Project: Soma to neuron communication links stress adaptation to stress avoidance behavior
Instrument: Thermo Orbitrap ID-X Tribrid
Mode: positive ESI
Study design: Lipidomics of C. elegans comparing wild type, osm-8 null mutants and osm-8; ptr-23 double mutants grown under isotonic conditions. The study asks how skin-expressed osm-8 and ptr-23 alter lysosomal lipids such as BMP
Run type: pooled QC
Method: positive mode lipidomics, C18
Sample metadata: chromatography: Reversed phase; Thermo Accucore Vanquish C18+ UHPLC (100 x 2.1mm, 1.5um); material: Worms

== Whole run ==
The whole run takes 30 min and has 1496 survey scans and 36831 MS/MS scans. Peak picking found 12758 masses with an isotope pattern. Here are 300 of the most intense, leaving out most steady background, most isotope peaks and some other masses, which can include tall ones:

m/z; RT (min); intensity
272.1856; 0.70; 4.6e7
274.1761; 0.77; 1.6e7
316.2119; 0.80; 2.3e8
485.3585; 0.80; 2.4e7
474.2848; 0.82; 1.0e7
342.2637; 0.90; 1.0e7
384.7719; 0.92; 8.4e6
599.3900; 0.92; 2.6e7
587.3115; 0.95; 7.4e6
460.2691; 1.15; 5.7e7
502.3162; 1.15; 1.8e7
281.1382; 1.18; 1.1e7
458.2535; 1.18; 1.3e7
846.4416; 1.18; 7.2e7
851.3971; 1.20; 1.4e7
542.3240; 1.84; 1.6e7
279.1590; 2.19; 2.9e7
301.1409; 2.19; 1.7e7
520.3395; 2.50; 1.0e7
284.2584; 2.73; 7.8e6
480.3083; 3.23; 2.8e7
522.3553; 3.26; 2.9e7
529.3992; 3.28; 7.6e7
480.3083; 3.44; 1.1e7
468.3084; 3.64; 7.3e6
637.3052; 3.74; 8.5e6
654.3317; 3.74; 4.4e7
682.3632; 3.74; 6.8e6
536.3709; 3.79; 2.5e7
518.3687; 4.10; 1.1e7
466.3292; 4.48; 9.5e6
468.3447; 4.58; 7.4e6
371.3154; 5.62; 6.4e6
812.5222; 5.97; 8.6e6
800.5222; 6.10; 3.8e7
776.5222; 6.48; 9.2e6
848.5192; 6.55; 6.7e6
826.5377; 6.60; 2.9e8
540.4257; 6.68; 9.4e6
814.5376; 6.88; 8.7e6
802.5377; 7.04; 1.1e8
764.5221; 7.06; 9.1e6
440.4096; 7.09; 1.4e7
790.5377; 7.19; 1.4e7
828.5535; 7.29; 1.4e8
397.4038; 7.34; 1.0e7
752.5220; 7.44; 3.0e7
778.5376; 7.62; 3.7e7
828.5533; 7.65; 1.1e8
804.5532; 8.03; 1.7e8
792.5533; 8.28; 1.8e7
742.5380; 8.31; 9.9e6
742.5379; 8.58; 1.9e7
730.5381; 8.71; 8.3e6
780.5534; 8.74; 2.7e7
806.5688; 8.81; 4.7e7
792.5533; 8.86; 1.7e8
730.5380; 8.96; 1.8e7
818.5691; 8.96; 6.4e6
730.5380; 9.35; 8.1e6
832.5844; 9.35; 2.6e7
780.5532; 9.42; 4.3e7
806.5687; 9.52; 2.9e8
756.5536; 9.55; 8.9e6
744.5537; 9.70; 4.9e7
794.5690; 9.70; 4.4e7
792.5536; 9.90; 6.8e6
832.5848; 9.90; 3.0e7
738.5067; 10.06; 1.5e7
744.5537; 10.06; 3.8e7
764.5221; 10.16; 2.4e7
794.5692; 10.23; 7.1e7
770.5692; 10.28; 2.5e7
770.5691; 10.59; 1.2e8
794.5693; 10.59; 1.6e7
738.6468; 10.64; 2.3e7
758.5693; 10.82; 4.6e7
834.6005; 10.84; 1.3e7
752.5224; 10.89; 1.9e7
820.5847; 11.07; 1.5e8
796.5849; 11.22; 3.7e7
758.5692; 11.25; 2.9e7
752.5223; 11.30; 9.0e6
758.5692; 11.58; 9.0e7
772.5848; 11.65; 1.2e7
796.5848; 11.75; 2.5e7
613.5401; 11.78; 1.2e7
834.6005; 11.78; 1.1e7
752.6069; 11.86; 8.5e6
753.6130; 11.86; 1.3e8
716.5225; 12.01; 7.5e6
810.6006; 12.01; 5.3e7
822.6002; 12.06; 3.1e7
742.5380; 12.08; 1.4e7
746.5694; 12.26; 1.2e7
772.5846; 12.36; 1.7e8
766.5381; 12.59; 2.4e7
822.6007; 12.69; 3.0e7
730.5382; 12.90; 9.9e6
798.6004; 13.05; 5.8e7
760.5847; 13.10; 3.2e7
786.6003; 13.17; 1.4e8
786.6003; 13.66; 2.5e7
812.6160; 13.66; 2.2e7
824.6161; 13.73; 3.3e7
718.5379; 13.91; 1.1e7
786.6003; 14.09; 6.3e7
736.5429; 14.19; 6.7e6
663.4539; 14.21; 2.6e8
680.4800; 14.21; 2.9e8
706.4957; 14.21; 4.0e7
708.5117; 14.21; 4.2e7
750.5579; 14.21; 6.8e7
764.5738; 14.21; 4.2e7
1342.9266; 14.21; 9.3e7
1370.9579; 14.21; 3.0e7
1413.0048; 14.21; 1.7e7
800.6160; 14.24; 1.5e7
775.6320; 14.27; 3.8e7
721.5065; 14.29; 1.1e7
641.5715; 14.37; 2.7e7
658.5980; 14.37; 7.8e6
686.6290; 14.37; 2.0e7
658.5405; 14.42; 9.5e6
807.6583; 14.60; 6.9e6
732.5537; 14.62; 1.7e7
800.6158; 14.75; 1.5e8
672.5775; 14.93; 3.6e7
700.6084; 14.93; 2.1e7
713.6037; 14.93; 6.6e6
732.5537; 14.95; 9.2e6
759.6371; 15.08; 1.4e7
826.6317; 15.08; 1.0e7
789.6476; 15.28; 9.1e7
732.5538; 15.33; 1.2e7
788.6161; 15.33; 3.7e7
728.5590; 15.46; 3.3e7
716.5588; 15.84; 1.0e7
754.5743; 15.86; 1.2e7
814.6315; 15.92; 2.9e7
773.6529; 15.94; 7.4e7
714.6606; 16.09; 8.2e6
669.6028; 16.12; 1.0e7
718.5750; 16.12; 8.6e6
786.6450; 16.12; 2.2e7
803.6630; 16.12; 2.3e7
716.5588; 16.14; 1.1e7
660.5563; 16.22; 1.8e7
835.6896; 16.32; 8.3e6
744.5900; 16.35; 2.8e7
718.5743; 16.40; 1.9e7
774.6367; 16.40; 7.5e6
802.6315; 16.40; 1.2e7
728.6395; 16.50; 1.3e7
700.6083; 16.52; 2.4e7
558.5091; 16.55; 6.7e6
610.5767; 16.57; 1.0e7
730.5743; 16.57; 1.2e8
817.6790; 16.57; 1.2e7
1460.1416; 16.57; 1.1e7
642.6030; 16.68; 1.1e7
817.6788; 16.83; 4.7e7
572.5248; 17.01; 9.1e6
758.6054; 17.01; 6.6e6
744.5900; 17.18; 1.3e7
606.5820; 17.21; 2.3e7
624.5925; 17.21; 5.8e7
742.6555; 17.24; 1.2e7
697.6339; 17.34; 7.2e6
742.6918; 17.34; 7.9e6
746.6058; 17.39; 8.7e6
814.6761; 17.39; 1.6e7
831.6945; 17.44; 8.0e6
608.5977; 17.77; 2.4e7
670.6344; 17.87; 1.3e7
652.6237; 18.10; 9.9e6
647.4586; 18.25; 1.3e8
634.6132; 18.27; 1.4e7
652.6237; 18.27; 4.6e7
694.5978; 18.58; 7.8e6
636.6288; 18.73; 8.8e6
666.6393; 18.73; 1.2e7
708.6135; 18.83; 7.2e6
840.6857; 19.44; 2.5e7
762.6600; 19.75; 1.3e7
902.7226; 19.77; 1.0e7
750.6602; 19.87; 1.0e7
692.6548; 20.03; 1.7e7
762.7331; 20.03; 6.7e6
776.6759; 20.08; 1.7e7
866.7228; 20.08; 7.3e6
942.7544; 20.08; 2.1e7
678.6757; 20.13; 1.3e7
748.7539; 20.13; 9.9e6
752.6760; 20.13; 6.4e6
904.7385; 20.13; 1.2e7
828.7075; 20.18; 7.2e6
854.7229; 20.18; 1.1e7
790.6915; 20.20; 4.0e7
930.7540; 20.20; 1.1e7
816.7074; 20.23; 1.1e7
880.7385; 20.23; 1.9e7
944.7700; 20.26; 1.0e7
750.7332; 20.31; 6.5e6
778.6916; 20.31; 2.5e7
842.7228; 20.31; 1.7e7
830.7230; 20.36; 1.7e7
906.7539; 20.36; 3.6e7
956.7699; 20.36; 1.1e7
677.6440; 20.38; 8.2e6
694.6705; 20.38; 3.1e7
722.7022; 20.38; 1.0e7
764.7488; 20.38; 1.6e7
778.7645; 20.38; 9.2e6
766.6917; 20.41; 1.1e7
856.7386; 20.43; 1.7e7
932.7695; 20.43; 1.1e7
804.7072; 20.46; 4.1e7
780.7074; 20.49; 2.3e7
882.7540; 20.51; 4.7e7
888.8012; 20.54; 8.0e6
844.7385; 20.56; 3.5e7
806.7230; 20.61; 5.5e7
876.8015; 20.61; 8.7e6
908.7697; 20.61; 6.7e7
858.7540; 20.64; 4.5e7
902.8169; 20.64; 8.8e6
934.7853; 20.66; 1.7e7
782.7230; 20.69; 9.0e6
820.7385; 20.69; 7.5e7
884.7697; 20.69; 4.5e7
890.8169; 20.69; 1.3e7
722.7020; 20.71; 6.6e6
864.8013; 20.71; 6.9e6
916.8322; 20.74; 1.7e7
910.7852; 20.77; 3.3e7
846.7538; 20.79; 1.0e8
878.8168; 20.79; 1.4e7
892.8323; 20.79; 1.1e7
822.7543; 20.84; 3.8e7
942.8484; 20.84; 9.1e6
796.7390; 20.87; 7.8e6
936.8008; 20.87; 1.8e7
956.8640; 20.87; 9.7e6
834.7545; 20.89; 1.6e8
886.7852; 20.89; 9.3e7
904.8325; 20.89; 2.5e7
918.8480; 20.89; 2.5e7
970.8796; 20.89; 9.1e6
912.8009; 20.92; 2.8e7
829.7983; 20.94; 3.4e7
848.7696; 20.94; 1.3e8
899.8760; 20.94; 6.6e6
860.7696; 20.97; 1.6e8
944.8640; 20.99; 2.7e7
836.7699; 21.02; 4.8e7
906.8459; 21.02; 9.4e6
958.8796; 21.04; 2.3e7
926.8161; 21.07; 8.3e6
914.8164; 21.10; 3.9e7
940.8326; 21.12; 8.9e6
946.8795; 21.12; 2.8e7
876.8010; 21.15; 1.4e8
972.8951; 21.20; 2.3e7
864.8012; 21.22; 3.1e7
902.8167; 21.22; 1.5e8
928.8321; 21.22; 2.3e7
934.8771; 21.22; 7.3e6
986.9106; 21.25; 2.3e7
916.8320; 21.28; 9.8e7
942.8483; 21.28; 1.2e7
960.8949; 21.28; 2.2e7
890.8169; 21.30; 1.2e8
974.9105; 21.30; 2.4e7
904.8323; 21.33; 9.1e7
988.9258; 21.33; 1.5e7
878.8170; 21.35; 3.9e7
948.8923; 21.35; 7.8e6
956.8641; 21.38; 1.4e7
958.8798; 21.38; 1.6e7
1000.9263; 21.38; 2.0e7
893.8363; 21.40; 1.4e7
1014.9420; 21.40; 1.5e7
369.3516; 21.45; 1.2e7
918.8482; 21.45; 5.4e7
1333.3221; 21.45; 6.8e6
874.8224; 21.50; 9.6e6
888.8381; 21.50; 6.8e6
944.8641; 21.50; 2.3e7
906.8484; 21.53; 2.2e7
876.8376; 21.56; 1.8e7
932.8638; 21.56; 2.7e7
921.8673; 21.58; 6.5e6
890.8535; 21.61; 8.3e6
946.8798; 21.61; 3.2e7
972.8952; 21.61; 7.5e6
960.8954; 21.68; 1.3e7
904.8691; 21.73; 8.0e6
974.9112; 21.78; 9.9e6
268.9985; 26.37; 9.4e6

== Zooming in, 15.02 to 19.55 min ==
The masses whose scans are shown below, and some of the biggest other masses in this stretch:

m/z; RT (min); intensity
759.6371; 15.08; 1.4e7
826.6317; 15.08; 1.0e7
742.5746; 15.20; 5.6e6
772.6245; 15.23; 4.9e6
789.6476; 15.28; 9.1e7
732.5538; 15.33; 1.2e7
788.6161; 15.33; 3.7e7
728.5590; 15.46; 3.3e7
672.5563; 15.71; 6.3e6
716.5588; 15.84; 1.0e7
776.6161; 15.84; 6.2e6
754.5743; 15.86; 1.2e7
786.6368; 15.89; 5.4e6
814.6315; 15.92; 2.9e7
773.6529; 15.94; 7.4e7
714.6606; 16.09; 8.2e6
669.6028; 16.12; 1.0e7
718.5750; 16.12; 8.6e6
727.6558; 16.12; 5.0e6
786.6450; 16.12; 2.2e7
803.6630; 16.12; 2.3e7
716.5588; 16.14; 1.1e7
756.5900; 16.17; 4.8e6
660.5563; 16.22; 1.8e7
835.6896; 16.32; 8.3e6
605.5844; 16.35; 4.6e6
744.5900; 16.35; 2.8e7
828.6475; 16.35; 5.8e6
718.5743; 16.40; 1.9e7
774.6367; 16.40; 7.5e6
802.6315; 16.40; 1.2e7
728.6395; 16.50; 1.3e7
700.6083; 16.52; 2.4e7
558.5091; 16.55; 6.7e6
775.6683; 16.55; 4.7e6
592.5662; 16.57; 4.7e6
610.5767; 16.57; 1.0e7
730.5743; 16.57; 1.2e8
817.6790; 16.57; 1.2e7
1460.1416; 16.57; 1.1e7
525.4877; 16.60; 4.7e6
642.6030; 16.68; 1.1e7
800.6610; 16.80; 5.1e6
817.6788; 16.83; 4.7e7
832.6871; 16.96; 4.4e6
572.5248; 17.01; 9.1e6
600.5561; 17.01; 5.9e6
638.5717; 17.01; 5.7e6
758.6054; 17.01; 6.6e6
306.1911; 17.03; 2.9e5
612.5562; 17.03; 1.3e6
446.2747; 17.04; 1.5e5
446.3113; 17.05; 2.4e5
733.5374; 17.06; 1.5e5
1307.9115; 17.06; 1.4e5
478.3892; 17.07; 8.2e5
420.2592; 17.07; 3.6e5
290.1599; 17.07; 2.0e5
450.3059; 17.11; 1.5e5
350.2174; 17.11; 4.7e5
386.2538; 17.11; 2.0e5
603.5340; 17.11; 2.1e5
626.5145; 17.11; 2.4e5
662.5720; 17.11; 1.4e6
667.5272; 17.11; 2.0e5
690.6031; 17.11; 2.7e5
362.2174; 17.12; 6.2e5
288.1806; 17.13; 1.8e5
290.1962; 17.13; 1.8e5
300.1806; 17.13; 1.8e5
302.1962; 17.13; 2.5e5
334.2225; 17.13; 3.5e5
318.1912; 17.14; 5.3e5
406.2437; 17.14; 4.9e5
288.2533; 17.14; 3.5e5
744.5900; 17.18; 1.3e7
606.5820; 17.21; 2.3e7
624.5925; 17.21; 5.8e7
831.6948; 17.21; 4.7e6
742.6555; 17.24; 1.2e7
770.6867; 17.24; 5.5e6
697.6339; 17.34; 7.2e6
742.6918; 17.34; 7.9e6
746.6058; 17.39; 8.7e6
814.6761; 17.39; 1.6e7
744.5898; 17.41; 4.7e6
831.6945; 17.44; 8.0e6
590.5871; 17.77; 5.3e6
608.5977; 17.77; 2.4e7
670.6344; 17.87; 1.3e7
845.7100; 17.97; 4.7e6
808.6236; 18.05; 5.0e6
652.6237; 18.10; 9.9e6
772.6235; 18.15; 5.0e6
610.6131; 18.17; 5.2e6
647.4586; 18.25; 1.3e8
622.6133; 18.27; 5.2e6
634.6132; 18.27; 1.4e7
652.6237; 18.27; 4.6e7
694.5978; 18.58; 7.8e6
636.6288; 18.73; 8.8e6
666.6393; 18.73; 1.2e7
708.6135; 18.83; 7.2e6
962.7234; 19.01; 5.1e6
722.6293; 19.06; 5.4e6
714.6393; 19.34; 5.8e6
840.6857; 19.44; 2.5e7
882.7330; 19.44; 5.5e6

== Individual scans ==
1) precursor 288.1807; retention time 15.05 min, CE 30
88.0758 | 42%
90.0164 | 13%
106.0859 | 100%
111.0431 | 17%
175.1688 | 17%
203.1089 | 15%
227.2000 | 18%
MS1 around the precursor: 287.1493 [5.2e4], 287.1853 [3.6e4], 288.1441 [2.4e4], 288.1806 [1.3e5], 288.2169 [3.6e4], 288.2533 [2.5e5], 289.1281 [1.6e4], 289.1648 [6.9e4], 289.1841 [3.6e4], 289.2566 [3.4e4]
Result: Ion formula probably C14H26NO5+. This scan alone may not settle the call. (p = 0.88) The spectrum may be mixed.

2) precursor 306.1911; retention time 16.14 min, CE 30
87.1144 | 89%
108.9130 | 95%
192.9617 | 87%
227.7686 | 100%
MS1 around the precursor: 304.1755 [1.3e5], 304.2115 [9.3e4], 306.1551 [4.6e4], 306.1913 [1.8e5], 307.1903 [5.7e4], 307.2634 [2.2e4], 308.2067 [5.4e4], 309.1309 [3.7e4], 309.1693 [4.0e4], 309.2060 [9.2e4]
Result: Ion formula probably C14H28NO6+. This ion alone may not settle the call. Some main peaks are unassigned, so the spectrum may be mixed.

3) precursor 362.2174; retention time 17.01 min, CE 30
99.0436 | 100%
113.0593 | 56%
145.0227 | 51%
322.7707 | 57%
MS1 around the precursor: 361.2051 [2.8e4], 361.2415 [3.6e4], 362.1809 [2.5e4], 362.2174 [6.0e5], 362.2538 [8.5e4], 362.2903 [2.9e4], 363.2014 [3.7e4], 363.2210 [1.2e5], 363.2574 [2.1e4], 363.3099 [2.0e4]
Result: Peaks explained: 113.0593 C6H9O2+, 99.0436 C5H7O2+. Ion formula probably C17H32NO7+. (p = 0.54)

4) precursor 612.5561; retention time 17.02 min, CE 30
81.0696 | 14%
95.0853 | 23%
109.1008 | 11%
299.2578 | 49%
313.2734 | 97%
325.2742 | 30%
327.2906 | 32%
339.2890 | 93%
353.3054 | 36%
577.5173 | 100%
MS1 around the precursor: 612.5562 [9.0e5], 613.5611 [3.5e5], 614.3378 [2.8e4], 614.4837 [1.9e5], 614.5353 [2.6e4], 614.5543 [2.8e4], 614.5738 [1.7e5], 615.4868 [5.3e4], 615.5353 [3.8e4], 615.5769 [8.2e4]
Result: Composition C37H74NO5+; not identified further. (p = 1.00) Class: Glycerolipids.

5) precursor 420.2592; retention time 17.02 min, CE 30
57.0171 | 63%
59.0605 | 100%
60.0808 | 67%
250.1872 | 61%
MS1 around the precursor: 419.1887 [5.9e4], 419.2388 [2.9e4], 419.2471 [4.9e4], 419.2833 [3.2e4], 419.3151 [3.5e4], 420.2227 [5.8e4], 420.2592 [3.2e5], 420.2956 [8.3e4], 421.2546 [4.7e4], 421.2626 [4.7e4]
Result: Ion formula probably C20H38NO8+. This scan alone may not settle the call. Some main peaks are unassigned, so the spectrum may be mixed.

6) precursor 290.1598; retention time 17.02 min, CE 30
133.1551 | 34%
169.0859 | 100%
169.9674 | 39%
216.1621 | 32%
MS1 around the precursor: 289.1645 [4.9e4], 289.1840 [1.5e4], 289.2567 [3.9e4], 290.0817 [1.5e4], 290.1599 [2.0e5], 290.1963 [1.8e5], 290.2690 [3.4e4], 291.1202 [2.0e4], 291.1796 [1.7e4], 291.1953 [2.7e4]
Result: Composition C13H24NO6+; not identified further. This scan alone may not settle the call. The spectrum may be mixed.

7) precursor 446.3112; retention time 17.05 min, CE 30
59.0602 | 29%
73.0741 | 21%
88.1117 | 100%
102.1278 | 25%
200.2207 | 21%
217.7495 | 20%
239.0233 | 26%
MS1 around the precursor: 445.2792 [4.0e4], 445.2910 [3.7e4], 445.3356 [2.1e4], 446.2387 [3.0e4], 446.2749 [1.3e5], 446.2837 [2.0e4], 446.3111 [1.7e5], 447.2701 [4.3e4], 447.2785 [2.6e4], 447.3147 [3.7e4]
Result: By mass alone: 102.1278 C6H16N+, 88.1117 C5H14N+, 59.0602 C2H7N2+. No confident formula. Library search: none. The spectrum may be mixed.

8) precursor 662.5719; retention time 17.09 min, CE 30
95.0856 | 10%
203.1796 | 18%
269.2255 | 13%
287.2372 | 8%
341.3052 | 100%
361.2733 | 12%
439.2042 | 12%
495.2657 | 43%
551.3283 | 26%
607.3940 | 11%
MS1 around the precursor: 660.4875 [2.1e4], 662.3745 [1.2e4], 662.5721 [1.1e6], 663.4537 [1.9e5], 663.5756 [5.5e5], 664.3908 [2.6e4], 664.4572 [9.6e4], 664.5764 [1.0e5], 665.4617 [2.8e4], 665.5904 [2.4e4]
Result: Ion formula probably C41H76NO5+.

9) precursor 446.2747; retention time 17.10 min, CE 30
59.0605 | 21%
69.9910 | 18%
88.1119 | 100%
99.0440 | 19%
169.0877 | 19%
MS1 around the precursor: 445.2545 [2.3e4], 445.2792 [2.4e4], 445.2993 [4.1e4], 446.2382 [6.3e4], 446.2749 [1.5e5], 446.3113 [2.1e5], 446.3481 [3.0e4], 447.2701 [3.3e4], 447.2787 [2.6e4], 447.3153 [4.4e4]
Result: By mass alone: 99.0440 C5H7O2+, 88.1119 C5H14N+, 59.0605 C2H7N2+. No confident formula. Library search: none. The spectrum may be mixed.

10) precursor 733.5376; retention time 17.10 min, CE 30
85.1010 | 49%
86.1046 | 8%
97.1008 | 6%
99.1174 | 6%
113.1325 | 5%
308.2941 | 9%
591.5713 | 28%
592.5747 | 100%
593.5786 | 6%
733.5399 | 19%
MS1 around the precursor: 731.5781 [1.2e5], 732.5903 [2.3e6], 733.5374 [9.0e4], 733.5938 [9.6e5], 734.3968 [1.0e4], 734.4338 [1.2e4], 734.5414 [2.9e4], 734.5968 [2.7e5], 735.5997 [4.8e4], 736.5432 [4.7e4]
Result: Composition C45H74NaO6+; not identified further. This ion alone may not settle the call. Some main peaks are unassigned, so the spectrum may be mixed. The spectrum may be mixed.

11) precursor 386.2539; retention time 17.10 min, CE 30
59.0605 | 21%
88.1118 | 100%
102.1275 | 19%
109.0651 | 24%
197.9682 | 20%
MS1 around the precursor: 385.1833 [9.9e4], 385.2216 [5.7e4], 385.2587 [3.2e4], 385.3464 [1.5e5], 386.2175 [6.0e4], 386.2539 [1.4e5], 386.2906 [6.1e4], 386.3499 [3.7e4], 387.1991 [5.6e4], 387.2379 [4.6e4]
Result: Ion formula probably C20H36NO6+. This scan alone may not settle the call. (p = 0.77) The spectrum may be mixed.

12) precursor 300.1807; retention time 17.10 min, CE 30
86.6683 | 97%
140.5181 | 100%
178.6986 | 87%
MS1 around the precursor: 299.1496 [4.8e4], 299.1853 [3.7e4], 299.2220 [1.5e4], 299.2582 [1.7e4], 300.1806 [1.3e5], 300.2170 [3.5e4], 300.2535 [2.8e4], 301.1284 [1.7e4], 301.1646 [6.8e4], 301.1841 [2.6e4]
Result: Ion formula probably C15H26NO5+. This ion alone may not settle the call. Some main peaks are unassigned, so the spectrum may be mixed.

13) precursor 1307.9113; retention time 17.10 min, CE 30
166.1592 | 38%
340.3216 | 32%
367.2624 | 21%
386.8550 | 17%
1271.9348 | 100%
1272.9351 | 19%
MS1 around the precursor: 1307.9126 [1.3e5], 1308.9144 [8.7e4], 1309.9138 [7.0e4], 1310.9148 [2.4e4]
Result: Mass differences fit HCl to 1271.9348. By mass alone: 166.1592 C11H20N+. No confident formula. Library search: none.

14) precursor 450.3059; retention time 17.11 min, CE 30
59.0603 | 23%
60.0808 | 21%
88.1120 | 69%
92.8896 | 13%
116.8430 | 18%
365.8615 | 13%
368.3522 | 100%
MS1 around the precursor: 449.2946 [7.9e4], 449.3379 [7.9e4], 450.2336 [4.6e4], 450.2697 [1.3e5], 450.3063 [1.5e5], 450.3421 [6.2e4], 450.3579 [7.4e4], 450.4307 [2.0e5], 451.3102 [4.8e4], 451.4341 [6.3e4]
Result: Ion formula probably C22H44NO8+. This ion alone may not settle the call. Some main peaks are unassigned, so the spectrum may be mixed. The spectrum may be mixed.

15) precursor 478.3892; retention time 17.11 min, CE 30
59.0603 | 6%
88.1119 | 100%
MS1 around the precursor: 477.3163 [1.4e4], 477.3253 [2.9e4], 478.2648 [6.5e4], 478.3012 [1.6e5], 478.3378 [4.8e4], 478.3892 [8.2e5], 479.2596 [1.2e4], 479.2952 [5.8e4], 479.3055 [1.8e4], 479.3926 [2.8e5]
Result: Ion formula probably C29H52NO4+. (p = 0.64) Class: Steroids and steroid derivatives.

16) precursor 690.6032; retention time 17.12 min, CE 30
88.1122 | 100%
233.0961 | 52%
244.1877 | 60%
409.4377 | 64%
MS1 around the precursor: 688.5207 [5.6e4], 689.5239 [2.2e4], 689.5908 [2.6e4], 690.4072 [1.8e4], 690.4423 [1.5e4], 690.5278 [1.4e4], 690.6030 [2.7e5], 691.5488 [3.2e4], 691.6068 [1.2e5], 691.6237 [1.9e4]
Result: Ion formula probably C43H80NO5+.

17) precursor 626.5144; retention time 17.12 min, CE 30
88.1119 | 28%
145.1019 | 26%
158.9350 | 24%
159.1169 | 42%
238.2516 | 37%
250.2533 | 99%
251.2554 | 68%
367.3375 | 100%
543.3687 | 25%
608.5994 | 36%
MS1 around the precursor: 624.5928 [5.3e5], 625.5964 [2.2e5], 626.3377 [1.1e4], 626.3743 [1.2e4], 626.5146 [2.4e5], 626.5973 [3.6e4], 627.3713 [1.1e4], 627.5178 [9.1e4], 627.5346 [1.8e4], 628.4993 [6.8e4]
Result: By mass alone: 159.1169 C12H15+, 88.1119 C5H14N+. No confident formula. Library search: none.

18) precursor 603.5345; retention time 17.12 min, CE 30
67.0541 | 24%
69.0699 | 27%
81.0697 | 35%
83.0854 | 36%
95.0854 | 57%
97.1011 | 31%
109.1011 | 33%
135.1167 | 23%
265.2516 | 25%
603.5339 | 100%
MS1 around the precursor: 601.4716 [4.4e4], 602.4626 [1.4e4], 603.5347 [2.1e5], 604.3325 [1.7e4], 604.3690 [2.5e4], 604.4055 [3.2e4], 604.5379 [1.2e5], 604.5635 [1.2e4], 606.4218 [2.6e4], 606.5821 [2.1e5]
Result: Ion C39H71O4+, likely [M+H-H2O]+ of C39H72O5; structure open. (p = 0.79)

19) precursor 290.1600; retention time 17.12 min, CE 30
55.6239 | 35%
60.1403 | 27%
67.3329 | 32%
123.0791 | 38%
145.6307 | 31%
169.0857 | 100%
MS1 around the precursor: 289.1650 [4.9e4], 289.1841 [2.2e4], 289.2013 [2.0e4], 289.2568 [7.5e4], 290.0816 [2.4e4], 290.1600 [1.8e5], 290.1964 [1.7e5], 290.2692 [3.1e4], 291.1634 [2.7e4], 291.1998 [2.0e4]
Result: Composition C13H24NO6+; not identified further. This scan alone may not settle the call. The spectrum may be mixed.

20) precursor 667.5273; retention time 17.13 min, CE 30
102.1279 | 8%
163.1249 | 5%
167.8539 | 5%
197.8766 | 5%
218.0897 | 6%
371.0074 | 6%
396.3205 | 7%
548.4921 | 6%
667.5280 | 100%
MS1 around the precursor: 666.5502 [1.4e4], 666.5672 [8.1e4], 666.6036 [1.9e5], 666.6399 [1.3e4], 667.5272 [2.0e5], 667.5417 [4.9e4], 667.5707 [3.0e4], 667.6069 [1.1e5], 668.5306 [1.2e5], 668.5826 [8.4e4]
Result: Composition C41H72NaO5+; not identified further. This ion alone may not settle the call.

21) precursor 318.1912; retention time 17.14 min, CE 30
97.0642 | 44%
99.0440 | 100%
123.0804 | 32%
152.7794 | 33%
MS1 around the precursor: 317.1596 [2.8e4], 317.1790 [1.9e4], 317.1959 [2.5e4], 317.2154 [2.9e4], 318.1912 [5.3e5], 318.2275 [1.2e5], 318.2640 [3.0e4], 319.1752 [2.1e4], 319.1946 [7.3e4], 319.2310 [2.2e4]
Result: Composition C15H28NO6+; not identified further. (p = 0.93)

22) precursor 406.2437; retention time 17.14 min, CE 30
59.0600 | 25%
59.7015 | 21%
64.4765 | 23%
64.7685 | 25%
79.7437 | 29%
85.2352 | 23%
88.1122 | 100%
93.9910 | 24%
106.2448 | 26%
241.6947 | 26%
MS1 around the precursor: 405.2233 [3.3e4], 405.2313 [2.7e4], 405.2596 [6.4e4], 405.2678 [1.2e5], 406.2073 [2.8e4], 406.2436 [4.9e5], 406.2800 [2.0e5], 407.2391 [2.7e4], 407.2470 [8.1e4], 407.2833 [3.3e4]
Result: Ion formula probably C19H36NO8+. This scan alone may not settle the call. Some main peaks are unassigned, so the spectrum may be mixed.

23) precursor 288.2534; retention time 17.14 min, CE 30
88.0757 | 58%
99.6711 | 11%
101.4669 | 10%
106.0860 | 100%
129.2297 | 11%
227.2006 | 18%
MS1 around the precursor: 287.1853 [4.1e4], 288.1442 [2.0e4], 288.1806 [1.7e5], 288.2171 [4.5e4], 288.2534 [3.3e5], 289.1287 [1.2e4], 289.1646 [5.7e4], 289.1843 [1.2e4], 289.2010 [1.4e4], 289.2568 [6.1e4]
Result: Assigned ions: 227.2006 C14H27O2+, 106.0860 C4H12NO2+, 88.0757 C4H10NO+. [M+H]+ of C16H33NO3: Lauryl diethanolamide, CCCCCCCCCCCC(=O)N(CCO)CCO, or an isomer much like it. (p = 0.99). Class: Fatty Acyls.
Chance of each structure for C16H33NO3 [M+H]+: Lauryl diethanolamide, CCCCCCCCCCCC(=O)N(CCO)CCO 16%; something else 84%

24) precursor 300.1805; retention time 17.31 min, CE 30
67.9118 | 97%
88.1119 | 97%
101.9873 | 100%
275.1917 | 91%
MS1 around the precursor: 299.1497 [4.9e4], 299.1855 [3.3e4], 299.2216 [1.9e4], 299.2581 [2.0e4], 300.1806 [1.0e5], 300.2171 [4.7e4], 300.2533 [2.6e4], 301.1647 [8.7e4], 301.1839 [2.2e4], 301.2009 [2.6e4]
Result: Ion formula probably C15H26NO5+. This ion alone may not settle the call. Some main peaks are unassigned, so the spectrum may be mixed.

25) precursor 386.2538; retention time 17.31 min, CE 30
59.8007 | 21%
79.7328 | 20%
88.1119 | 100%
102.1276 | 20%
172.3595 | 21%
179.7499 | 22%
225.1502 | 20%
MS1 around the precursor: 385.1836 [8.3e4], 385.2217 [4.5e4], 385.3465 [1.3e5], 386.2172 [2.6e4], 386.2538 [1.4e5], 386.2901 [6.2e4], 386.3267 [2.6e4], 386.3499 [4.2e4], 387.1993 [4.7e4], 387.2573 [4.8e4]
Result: Ion formula probably C20H36NO6+. This scan alone may not settle the call. (p = 0.77) The spectrum may be mixed.

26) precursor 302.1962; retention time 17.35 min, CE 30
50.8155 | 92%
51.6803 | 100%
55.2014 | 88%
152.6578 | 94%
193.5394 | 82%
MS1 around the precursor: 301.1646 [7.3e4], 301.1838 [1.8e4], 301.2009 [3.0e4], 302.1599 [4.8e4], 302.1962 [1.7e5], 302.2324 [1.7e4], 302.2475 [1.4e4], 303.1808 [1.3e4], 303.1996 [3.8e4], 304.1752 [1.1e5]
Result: Ion formula probably C15H28NO5+. This scan alone may not settle the call. Some main peaks are unassigned, so the spectrum may be mixed.

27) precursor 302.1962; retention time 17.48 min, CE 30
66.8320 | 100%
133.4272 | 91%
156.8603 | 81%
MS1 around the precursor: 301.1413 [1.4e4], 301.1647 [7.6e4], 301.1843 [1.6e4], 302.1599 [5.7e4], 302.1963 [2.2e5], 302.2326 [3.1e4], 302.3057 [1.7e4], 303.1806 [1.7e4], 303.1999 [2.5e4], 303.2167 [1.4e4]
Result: Ion formula probably C15H28NO5+. This scan alone may not settle the call. Some main peaks are unassigned, so the spectrum may be mixed.

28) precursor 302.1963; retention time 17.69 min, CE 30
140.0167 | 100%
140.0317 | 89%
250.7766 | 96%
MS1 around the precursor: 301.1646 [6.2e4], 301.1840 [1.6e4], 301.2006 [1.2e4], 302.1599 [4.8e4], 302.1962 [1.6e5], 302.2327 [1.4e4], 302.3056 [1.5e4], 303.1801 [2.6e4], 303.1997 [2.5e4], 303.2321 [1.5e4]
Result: Ion formula probably C15H28NO5+. This scan alone may not settle the call. Some main peaks are unassigned, so the spectrum may be mixed.

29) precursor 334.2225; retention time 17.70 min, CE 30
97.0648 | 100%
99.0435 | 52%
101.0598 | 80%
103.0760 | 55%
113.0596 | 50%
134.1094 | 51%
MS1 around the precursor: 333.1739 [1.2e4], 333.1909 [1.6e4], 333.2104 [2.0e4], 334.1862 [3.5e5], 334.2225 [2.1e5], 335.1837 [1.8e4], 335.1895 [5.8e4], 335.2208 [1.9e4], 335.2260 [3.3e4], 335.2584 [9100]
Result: Ion formula probably C16H32NO6+. (p = 0.62) The spectrum may be mixed.

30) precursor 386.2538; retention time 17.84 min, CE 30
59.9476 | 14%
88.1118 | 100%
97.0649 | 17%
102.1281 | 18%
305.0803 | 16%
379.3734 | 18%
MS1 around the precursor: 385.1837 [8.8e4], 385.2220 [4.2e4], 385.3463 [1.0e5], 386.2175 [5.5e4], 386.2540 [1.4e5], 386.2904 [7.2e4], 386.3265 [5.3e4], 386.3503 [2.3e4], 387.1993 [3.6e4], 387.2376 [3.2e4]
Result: Ion formula probably C20H36NO6+. This scan alone may not settle the call. (p = 0.77) The spectrum may be mixed.

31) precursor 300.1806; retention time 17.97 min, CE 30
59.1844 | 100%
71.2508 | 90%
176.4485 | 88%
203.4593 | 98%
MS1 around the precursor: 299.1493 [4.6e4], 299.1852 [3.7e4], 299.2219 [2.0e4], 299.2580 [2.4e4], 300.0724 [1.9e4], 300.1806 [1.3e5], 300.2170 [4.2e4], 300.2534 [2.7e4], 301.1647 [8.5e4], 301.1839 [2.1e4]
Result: Ion formula probably C15H26NO5+. This scan alone may not settle the call. Some main peaks are unassigned, so the spectrum may be mixed.

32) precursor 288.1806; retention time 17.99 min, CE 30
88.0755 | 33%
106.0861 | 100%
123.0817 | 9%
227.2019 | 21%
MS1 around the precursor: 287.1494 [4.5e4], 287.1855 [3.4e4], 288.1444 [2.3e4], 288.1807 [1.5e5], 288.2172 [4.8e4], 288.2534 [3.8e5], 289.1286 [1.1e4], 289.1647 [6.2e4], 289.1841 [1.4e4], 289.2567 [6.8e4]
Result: Ion formula probably C14H26NO5+. This scan alone may not settle the call. (p = 0.89) The spectrum may be mixed.

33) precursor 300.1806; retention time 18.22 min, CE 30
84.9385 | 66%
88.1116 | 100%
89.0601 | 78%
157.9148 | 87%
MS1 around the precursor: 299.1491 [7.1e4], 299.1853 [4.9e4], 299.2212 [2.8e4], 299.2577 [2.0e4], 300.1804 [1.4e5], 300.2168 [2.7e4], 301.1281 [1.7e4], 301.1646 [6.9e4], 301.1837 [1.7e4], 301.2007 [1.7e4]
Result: Assigned ions: 89.0601 C4H9O2+, 88.1116 C5H14N+. Composition C15H26NO5+; not identified further. (p = 0.95)

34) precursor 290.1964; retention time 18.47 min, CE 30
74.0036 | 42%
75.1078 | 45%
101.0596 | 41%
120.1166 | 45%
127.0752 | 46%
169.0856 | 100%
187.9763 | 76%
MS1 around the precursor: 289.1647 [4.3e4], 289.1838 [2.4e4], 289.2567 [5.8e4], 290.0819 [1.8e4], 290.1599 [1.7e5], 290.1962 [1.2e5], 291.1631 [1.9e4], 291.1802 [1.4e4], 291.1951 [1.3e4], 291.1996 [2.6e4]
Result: Ion formula probably C14H28NO5+. The call may need more than this one scan. Some main peaks are unassigned, so the spectrum may be mixed. The spectrum may be mixed.

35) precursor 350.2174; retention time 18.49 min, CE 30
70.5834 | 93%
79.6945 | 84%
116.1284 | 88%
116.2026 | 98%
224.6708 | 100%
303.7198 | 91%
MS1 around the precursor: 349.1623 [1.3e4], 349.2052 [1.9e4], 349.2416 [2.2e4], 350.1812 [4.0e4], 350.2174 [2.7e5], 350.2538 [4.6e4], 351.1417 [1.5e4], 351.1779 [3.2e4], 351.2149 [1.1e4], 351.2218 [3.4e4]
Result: Composition C16H32NO7+; not identified further. This scan alone may not settle the call. Some main peaks are unassigned, so the spectrum may be mixed.

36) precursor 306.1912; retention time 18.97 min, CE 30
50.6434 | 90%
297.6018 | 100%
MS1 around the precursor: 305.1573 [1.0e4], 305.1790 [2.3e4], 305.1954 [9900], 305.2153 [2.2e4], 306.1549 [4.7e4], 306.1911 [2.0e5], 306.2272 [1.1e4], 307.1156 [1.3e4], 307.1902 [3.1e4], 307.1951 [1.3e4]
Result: Ion formula probably C14H28NO6+. This scan alone may not settle the call. Some main peaks are unassigned, so the spectrum may be mixed.

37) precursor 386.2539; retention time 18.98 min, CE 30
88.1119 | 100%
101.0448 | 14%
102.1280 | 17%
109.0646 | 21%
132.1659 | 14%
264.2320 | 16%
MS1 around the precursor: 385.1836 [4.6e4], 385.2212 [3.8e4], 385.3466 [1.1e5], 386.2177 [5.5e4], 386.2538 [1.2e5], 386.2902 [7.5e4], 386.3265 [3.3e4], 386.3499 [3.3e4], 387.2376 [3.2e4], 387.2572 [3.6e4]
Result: Ion formula probably C20H36NO6+. This scan alone may not settle the call. (p = 0.80) The spectrum may be mixed.

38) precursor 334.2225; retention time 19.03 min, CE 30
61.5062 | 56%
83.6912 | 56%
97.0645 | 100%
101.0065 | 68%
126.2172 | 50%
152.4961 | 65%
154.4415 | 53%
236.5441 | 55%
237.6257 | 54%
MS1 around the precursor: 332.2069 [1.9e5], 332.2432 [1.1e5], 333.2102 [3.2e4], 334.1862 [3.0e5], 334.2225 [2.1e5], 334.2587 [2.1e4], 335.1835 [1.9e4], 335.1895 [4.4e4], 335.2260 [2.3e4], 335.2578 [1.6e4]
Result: Composition C16H32NO6+; not identified further. This scan alone may not settle the call. Some main peaks are unassigned, so the spectrum may be mixed. The spectrum may be mixed.

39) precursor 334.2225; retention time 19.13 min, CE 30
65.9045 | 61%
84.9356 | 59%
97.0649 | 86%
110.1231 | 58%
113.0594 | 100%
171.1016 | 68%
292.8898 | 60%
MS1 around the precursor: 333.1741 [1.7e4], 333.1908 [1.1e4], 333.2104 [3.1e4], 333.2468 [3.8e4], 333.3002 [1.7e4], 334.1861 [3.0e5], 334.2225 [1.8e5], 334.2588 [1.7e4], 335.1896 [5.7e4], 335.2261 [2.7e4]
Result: Composition C16H32NO6+; not identified further. This scan alone may not settle the call. (p = 0.91) The spectrum may be mixed.

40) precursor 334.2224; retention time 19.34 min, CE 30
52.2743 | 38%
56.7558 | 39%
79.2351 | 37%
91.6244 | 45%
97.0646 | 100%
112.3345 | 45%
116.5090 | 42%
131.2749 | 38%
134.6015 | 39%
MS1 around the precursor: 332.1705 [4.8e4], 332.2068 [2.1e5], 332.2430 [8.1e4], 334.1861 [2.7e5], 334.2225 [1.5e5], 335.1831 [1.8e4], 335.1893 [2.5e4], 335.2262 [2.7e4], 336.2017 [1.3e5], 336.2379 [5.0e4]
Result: Ion formula probably C16H32NO6+. This scan alone may not settle the call. Some main peaks are unassigned, so the spectrum may be mixed. The spectrum may be mixed.

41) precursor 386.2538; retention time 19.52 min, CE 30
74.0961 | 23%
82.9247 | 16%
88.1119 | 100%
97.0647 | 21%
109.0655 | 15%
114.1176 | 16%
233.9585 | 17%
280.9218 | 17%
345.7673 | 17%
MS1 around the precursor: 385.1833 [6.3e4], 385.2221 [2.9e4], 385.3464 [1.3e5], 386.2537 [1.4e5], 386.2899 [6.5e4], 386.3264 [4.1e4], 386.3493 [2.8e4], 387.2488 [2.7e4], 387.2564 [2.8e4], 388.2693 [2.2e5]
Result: Ion formula probably C20H36NO6+. This scan alone may not settle the call. (p = 0.82)

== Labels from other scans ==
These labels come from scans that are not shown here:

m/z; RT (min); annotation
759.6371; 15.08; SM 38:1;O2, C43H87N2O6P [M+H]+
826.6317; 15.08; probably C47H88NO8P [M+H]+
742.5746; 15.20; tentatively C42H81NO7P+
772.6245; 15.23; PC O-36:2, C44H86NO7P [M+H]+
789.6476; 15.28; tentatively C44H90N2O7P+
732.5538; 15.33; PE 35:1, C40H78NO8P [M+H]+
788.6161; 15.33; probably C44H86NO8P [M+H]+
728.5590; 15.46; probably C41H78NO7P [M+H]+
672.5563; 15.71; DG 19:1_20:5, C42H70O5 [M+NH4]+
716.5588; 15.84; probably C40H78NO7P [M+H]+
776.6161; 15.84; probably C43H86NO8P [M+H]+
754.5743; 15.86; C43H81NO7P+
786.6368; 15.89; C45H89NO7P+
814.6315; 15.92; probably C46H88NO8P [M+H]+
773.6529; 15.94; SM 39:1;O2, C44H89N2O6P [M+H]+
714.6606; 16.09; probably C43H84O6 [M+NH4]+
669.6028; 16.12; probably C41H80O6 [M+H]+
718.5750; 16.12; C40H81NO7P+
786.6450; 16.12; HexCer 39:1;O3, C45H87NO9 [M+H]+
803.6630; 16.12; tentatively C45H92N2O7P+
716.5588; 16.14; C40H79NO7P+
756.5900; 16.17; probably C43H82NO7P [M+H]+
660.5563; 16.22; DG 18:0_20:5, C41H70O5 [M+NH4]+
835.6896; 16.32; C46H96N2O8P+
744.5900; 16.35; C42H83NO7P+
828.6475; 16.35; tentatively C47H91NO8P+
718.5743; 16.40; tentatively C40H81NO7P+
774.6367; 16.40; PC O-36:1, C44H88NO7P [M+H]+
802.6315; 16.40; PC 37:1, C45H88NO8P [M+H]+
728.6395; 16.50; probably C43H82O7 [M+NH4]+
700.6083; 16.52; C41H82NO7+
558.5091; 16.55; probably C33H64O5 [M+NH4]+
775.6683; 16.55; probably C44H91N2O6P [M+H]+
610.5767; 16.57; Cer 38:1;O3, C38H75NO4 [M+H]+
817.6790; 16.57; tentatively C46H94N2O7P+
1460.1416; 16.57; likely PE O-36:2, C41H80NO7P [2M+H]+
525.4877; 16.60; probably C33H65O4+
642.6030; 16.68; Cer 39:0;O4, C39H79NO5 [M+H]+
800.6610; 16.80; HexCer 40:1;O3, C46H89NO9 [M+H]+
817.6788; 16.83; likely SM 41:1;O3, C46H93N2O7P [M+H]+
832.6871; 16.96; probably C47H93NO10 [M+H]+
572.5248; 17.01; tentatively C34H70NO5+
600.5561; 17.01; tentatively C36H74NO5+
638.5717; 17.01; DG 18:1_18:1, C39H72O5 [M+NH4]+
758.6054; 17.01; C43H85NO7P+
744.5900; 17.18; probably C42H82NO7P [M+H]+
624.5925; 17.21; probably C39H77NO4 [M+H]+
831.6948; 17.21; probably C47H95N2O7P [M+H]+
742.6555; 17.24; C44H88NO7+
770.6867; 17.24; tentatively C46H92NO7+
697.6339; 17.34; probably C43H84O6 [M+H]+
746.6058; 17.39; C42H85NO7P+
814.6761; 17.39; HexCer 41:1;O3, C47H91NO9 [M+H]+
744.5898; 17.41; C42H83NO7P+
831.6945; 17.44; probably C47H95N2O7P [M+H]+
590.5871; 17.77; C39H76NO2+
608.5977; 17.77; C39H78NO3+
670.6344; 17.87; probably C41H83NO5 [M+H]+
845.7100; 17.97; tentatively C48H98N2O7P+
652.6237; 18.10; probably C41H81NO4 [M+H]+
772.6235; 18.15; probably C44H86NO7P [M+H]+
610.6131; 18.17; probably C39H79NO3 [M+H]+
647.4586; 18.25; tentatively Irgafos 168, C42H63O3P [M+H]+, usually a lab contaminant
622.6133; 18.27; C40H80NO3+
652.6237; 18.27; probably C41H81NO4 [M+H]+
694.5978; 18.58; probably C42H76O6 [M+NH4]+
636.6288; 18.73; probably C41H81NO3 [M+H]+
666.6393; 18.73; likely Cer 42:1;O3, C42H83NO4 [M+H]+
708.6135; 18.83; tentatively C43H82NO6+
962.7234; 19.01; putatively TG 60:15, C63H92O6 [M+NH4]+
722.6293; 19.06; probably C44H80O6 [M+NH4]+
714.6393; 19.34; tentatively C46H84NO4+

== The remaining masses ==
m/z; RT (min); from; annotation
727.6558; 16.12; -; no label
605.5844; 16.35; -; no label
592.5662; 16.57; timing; probably [M+H-H2O]+ of the molecule that gives 610.5767 (Cer 38:1;O3)
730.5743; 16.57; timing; probably [M+H]+ of the molecule that gives 1460.1416 (likely PE O-36:2)
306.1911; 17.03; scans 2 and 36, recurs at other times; tentatively C14H28NO6+ (the spectrum may be mixed) (perhaps background, or a peak's tail)
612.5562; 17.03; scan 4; C37H74NO5+
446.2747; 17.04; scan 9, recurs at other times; no label (perhaps background, or a peak's tail)
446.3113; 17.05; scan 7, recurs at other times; no label (perhaps background, or a peak's tail)
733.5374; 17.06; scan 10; probably C45H74NaO6+ (the spectrum may be mixed)
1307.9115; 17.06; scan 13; no label
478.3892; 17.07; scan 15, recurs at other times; tentatively C29H52NO4+ (perhaps background, or a peak's tail)
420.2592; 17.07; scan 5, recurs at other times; tentatively C20H38NO8+ (the spectrum may be mixed) (perhaps background, or a peak's tail)
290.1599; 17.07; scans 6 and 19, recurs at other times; probably C13H24NO6+ (the spectrum may be mixed) (perhaps background, or a peak's tail)
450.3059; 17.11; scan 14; tentatively C22H44NO8+ (the spectrum may be mixed)
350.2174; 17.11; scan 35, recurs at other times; probably C16H32NO7+ (the spectrum may be mixed) (perhaps background, or a peak's tail)
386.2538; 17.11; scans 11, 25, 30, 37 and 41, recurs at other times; tentatively C20H36NO6+ (the spectrum may be mixed) (perhaps background, or a peak's tail)
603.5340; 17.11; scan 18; probably C39H72O5 [M+H-H2O]+
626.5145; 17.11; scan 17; no label
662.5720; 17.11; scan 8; tentatively C41H76NO5+
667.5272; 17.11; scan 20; probably C41H72NaO5+
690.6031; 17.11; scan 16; tentatively C43H80NO5+
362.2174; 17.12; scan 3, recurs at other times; tentatively C17H32NO7+ (perhaps background, or a peak's tail)
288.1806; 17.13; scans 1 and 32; tentatively C14H26NO5+ (the spectrum may be mixed)
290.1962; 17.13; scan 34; tentatively C14H28NO5+ (the spectrum may be mixed)
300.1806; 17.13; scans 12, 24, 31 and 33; tentatively C15H26NO5+ (the spectrum may be mixed)
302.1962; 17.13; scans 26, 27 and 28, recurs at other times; tentatively C15H28NO5+ (the spectrum may be mixed) (perhaps background, or a peak's tail)
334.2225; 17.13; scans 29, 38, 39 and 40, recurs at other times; tentatively C16H32NO6+ (the spectrum may be mixed) (perhaps background, or a peak's tail)
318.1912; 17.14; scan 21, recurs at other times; C15H28NO6+ (perhaps background, or a peak's tail)
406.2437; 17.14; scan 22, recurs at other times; tentatively C19H36NO8+ (the spectrum may be mixed) (perhaps background, or a peak's tail)
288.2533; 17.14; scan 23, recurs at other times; Lauryl diethanolamide or an isomer, C16H33NO3 [M+H]+, usually a lab contaminant (perhaps background, or a peak's tail)
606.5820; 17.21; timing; probably [M+H-H2O]+ of the molecule that gives 624.5925 (C39H77NO4)
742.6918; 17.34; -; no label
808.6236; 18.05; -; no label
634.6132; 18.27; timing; probably [M+H-H2O]+ of the molecule that gives 652.6237 (C41H81NO4)
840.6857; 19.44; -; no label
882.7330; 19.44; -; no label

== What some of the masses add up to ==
- At 16.57 min, 2 masses probably come from one molecule, Cer 38:1;O3 (C38H75NO4): 610.5767 [M+H]+ and 592.5662 [M+H-H2O]+.
- At 16.57 min, 2 masses probably come from one molecule, likely PE O-36:2 (C41H80NO7P): 1460.1416 [2M+H]+ and 730.5743 [M+H]+.
- At 17.21 min, 2 masses probably come from one molecule, C39H77NO4: 624.5925 [M+H]+ and 606.5820 [M+H-H2O]+.
- At 18.27 min, 2 masses probably come from one molecule, C41H81NO4: 652.6237 [M+H]+ and 634.6132 [M+H-H2O]+.